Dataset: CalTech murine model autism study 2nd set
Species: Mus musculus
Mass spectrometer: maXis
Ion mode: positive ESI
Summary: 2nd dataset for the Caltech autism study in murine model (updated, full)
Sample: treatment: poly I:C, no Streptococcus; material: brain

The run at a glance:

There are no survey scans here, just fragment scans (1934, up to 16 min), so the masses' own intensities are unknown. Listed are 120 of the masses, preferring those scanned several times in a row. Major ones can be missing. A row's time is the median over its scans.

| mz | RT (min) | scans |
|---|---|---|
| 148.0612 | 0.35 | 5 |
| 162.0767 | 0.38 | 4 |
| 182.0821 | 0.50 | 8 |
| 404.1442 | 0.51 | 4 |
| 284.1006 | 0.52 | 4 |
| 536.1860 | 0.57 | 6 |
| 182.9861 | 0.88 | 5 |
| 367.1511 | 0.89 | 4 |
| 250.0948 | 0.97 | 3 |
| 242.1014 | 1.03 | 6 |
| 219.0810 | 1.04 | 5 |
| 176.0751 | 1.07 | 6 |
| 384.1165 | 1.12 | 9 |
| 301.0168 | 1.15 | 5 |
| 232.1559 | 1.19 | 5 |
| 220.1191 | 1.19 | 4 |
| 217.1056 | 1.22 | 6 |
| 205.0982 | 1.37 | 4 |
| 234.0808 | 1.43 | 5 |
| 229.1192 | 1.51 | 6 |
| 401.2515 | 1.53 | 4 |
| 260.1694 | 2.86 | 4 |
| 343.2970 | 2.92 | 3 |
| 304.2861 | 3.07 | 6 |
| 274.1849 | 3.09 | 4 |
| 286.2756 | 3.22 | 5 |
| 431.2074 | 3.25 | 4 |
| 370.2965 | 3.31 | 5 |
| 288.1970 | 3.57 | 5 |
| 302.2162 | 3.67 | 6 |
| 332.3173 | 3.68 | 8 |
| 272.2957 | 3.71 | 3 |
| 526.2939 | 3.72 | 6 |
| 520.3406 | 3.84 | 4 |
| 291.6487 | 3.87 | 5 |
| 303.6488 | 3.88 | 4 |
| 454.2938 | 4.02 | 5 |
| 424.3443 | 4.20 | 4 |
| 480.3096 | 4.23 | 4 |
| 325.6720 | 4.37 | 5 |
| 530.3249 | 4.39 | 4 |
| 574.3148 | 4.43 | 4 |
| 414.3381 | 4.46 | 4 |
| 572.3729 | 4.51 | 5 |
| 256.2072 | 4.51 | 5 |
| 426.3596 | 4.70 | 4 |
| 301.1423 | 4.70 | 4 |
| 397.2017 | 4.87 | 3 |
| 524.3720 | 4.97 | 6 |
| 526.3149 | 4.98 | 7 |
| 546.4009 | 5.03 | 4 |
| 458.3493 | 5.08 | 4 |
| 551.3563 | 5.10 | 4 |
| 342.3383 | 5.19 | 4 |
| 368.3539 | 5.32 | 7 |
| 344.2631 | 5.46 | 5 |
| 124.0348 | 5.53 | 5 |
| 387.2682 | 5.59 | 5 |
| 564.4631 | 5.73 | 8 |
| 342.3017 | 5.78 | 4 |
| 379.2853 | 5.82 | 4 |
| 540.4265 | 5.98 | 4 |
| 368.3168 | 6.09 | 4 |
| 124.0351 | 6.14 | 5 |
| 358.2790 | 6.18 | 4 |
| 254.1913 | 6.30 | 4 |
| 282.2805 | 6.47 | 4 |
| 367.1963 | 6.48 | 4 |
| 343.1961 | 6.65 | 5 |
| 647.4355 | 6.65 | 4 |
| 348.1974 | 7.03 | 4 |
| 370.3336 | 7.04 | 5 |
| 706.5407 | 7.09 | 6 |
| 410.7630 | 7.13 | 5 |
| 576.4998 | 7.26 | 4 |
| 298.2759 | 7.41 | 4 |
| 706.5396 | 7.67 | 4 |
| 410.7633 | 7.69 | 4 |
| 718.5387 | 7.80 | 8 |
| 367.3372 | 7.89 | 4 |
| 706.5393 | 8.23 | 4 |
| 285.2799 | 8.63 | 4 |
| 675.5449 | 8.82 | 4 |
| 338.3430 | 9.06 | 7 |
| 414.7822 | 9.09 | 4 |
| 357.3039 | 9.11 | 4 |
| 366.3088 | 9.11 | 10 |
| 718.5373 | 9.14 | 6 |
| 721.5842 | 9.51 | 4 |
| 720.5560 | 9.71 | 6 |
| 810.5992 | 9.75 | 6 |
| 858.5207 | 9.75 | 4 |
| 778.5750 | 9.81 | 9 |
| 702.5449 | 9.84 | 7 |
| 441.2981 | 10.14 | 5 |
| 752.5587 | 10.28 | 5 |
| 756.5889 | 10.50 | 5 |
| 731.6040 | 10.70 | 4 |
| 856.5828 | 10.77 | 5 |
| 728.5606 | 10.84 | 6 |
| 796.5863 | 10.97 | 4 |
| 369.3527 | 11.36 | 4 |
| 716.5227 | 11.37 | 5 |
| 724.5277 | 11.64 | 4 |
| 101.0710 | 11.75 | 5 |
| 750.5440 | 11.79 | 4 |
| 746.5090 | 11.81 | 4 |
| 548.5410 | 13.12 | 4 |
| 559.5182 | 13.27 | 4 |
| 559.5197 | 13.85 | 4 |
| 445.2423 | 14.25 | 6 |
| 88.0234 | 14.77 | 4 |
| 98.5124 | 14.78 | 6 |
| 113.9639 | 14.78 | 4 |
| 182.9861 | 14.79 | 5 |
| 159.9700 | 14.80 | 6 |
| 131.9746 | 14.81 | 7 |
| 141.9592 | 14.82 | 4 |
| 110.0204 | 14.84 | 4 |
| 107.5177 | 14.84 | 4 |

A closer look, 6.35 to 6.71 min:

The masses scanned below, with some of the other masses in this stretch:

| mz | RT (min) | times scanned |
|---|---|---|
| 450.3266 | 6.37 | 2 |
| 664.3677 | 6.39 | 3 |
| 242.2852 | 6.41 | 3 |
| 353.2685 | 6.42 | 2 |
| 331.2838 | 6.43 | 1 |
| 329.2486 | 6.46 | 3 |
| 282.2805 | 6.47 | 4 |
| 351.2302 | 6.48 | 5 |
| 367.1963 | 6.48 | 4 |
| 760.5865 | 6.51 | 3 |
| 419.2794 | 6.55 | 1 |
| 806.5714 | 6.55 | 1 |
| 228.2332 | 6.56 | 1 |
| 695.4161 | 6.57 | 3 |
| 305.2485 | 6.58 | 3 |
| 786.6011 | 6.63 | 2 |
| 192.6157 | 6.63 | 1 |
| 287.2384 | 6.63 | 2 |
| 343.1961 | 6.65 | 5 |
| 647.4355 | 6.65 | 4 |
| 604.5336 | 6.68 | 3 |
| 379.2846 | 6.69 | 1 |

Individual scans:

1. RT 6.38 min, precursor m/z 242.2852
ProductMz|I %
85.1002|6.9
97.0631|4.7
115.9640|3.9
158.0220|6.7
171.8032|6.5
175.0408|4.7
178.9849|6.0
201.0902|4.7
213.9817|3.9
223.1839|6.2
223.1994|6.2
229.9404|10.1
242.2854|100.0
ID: Ion formula C16H36N+; adduct and structure open.

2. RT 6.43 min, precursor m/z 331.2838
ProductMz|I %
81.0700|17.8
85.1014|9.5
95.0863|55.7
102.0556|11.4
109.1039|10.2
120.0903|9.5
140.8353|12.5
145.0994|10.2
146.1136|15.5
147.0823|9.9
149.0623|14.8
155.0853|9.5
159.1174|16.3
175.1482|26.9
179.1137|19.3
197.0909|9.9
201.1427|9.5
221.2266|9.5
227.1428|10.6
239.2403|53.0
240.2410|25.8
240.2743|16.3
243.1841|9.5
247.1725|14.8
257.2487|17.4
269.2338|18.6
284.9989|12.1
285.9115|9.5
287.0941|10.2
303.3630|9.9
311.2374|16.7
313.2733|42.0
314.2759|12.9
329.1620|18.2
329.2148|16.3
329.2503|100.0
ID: Best ion formula, uncertain: C19H39O4+. Some main peaks are unassigned, so the spectrum may be mixed.

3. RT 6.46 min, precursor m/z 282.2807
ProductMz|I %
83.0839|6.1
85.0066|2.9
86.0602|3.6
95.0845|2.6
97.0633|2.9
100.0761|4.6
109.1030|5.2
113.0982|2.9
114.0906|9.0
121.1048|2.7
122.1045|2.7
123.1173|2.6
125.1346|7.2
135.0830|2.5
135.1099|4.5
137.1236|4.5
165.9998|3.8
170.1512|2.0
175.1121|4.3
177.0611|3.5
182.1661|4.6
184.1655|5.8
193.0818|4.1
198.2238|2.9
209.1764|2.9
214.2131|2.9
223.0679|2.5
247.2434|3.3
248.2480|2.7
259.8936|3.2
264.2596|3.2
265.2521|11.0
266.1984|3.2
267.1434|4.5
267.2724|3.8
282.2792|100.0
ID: Best ion formula, uncertain: C18H36NO+.

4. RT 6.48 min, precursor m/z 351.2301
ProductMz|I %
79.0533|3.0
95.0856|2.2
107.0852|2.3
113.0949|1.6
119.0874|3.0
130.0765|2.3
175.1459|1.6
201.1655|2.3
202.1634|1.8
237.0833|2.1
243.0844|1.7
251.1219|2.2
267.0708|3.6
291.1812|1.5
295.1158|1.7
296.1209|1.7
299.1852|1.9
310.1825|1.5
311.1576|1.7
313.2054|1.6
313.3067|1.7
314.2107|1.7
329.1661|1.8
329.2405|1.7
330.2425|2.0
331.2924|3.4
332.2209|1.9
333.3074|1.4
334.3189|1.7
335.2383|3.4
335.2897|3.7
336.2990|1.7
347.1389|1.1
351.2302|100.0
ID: Ion formula C22H32NaO2+; adduct and structure open. Another ion of the same compound would help confirm this.

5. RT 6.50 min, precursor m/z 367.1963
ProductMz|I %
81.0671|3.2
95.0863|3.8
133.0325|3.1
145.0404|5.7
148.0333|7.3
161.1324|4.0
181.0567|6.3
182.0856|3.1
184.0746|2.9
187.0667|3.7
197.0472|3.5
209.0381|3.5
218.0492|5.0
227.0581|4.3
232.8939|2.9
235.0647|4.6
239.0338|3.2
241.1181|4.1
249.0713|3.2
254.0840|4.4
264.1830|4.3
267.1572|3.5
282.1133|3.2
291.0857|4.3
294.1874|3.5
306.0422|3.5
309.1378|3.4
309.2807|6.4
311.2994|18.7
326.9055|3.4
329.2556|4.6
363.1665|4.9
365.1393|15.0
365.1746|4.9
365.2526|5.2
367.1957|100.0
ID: By mass alone: 95.0863 C7H11+.

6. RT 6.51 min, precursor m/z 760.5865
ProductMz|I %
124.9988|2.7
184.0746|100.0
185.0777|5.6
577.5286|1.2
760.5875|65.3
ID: Likely formula C42H82NO8P ([M+H]+, ion C42H83NO8P+). Likely class: Glycerophospholipids.
Annotated peaks:
  184.0746 C5H15NO4P+
  760.5875 C42H83NO8P+ (precursor)

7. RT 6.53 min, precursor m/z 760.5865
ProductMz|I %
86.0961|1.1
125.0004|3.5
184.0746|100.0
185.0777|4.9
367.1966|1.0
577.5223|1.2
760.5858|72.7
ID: [M+H]+ of PC 34:1, C42H82NO8P (rule-based lipid annotation).
Annotated peaks:
  184.0746 C5H15NO4P+
  760.5858 C42H83NO8P+ (precursor)

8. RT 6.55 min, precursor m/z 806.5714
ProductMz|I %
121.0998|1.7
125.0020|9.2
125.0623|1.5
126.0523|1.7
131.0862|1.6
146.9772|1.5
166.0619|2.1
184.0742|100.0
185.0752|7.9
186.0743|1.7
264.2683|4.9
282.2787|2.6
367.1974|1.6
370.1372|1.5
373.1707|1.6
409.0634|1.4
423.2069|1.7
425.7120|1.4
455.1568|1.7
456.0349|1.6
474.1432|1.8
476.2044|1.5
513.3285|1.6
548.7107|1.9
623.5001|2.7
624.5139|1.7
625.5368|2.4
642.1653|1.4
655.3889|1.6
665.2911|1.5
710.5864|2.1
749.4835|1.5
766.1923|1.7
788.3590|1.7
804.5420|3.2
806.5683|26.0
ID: phosphatidylcholine; PC 38:6; C46H80NO8P; [M+H]+.
Annotated peaks:
  184.0742 C5H15NO4P+
  264.2683 C18H34N+
  806.5683 C46H81NO8P+ (precursor)

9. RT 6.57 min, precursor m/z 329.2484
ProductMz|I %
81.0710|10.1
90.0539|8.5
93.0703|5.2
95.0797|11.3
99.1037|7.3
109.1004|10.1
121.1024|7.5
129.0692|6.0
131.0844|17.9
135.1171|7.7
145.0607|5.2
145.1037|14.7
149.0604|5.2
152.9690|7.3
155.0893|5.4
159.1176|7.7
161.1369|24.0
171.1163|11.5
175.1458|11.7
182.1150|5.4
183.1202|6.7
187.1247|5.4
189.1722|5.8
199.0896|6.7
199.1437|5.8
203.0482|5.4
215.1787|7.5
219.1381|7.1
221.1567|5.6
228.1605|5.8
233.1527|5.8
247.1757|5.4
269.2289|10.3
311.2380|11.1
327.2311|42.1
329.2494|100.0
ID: Ion formula C22H33O2+; adduct and structure open.

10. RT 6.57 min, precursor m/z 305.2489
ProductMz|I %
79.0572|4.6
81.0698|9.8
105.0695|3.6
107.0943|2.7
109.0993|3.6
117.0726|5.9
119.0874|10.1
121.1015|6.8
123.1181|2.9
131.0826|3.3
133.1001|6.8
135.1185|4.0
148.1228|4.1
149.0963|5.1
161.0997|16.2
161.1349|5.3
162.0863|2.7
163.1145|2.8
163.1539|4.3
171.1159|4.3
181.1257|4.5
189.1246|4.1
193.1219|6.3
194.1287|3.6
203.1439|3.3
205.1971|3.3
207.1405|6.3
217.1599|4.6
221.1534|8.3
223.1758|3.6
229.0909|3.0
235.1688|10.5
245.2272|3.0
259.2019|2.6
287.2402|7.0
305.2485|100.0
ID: Ion formula C20H33O2+; adduct and structure open.

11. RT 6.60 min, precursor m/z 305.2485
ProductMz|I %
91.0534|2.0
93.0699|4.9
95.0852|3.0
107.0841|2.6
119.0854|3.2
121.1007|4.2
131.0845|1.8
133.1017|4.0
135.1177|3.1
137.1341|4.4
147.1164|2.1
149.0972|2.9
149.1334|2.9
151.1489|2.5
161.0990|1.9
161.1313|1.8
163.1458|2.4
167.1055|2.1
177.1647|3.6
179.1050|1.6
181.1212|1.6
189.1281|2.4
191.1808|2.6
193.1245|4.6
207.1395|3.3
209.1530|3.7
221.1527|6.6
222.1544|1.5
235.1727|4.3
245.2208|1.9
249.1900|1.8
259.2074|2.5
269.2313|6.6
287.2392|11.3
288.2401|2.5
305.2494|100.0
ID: Likely formula C20H32O2 ([M+H]+, ion C20H33O2+). Likely class: Fatty Acyls.
Annotated peaks:
  93.0699 C7H9+
  95.0852 C7H11+
  119.0854 C9H11+
  121.1007 C9H13+
  133.1017 C10H13+
  135.1177 C10H15+
  137.1341 C10H17+
  147.1164 C11H15+
  149.0972 C10H13O+
  149.1334 C11H17+
  151.1489 C11H19+
  177.1647 C13H21+
  189.1281 C13H17O+
  191.1808 C14H23+
  193.1245 C12H17O2+
  207.1395 C13H19O2+ (loss of C7H14)
  209.1530 C13H21O2+ (loss of C7H12)
  259.2074 C18H27O+ (loss of C2H6O)
  287.2392 C20H31O+ (loss of H2O)
  305.2494 C20H33O2+ (precursor)

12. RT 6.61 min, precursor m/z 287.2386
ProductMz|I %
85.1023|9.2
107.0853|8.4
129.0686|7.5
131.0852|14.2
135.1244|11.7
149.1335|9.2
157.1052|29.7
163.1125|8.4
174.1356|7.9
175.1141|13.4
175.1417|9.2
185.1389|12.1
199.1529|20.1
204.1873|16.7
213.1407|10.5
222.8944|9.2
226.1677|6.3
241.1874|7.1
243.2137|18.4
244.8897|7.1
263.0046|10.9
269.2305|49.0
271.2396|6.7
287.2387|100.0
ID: Ion formula C20H31O+; adduct and structure open.

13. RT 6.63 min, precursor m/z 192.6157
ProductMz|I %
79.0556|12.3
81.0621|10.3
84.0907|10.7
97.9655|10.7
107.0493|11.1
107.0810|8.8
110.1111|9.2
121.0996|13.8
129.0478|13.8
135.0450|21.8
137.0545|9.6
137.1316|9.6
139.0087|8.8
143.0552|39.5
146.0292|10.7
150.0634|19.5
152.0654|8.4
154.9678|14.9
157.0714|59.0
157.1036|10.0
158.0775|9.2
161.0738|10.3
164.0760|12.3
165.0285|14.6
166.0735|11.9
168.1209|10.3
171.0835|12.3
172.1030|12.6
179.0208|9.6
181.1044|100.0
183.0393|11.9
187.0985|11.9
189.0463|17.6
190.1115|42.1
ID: Unknown.

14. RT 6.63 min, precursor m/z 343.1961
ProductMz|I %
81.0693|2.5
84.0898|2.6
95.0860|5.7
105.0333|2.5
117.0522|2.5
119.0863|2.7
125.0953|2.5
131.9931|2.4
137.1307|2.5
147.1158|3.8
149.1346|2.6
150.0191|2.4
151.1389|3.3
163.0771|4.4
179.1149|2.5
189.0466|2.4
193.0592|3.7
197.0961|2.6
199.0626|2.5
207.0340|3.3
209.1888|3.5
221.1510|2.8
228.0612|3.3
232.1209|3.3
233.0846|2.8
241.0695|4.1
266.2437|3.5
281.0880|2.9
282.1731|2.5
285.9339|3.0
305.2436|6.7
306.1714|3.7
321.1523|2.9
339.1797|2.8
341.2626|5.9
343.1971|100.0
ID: Best ion formula, uncertain: C15H27N4O5+. This spectrum alone may not be enough to confirm it.

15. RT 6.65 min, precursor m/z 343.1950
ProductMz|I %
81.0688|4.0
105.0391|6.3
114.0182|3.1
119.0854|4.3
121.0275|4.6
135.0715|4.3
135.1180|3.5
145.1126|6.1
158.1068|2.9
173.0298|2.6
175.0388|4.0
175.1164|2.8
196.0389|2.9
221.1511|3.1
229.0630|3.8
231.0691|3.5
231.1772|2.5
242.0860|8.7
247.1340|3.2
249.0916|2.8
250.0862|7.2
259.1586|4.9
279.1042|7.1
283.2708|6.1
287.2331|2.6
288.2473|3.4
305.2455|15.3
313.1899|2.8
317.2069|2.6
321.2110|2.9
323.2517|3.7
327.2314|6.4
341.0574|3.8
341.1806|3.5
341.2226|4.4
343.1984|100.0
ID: By mass alone: 135.1180 C10H15+, 114.0182 C4H4NO3+.

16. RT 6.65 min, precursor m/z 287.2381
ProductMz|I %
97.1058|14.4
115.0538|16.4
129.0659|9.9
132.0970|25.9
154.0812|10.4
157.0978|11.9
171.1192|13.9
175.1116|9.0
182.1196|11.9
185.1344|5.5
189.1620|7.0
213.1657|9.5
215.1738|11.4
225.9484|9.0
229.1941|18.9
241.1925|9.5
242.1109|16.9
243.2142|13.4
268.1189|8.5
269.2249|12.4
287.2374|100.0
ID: Best ion formula, uncertain: C20H31O+.

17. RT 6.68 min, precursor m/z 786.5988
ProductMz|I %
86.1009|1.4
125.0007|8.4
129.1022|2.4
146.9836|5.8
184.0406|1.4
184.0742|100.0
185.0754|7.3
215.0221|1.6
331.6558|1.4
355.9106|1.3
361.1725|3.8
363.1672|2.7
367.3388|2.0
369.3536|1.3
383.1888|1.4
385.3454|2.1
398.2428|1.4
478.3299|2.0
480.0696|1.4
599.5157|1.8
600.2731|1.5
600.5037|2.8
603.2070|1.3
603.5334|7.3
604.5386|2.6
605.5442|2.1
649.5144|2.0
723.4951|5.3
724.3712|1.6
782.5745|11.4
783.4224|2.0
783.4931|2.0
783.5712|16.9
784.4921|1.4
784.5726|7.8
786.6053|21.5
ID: Best ion formula, uncertain: C44H85NO8P+. This scan alone may not settle the call.
Annotated peaks:
  125.0007 C2H6O4P+
  146.9836 C4H4O4P+
  184.0742 C5H15NO4P+
  786.6053 C44H85NO8P+ (precursor)

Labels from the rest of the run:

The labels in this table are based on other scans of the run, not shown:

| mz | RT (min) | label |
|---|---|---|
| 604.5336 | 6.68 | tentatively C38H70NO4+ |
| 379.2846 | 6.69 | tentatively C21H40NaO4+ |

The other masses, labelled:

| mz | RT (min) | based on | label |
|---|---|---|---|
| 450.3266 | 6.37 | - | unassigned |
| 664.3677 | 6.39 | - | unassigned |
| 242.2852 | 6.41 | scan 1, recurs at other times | probably C16H36N+ (perhaps background, or a peak's tail) |
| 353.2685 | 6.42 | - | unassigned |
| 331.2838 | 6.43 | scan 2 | tentatively C19H39O4+ (the spectrum may be mixed) |
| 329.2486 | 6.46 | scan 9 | probably C22H33O2+ |
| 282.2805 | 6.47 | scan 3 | tentatively C18H36NO+ |
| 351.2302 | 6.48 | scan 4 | probably C22H32NaO2+ |
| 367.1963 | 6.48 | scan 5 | unassigned |
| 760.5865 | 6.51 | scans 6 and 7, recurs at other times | PC 34:1, C42H82NO8P [M+H]+ (perhaps background, or a peak's tail) |
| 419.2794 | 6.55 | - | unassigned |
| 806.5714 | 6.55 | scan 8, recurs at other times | PC 38:6, C46H80NO8P [M+H]+ (perhaps background, or a peak's tail) |
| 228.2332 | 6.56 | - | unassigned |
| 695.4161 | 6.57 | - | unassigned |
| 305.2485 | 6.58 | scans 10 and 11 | probably C20H32O2 [M+H]+ |
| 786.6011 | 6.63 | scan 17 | tentatively C44H85NO8P+ |
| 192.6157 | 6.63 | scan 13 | unassigned |
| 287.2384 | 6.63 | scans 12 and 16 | probably C20H31O+ |
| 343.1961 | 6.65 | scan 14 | tentatively C15H27N4O5+ |
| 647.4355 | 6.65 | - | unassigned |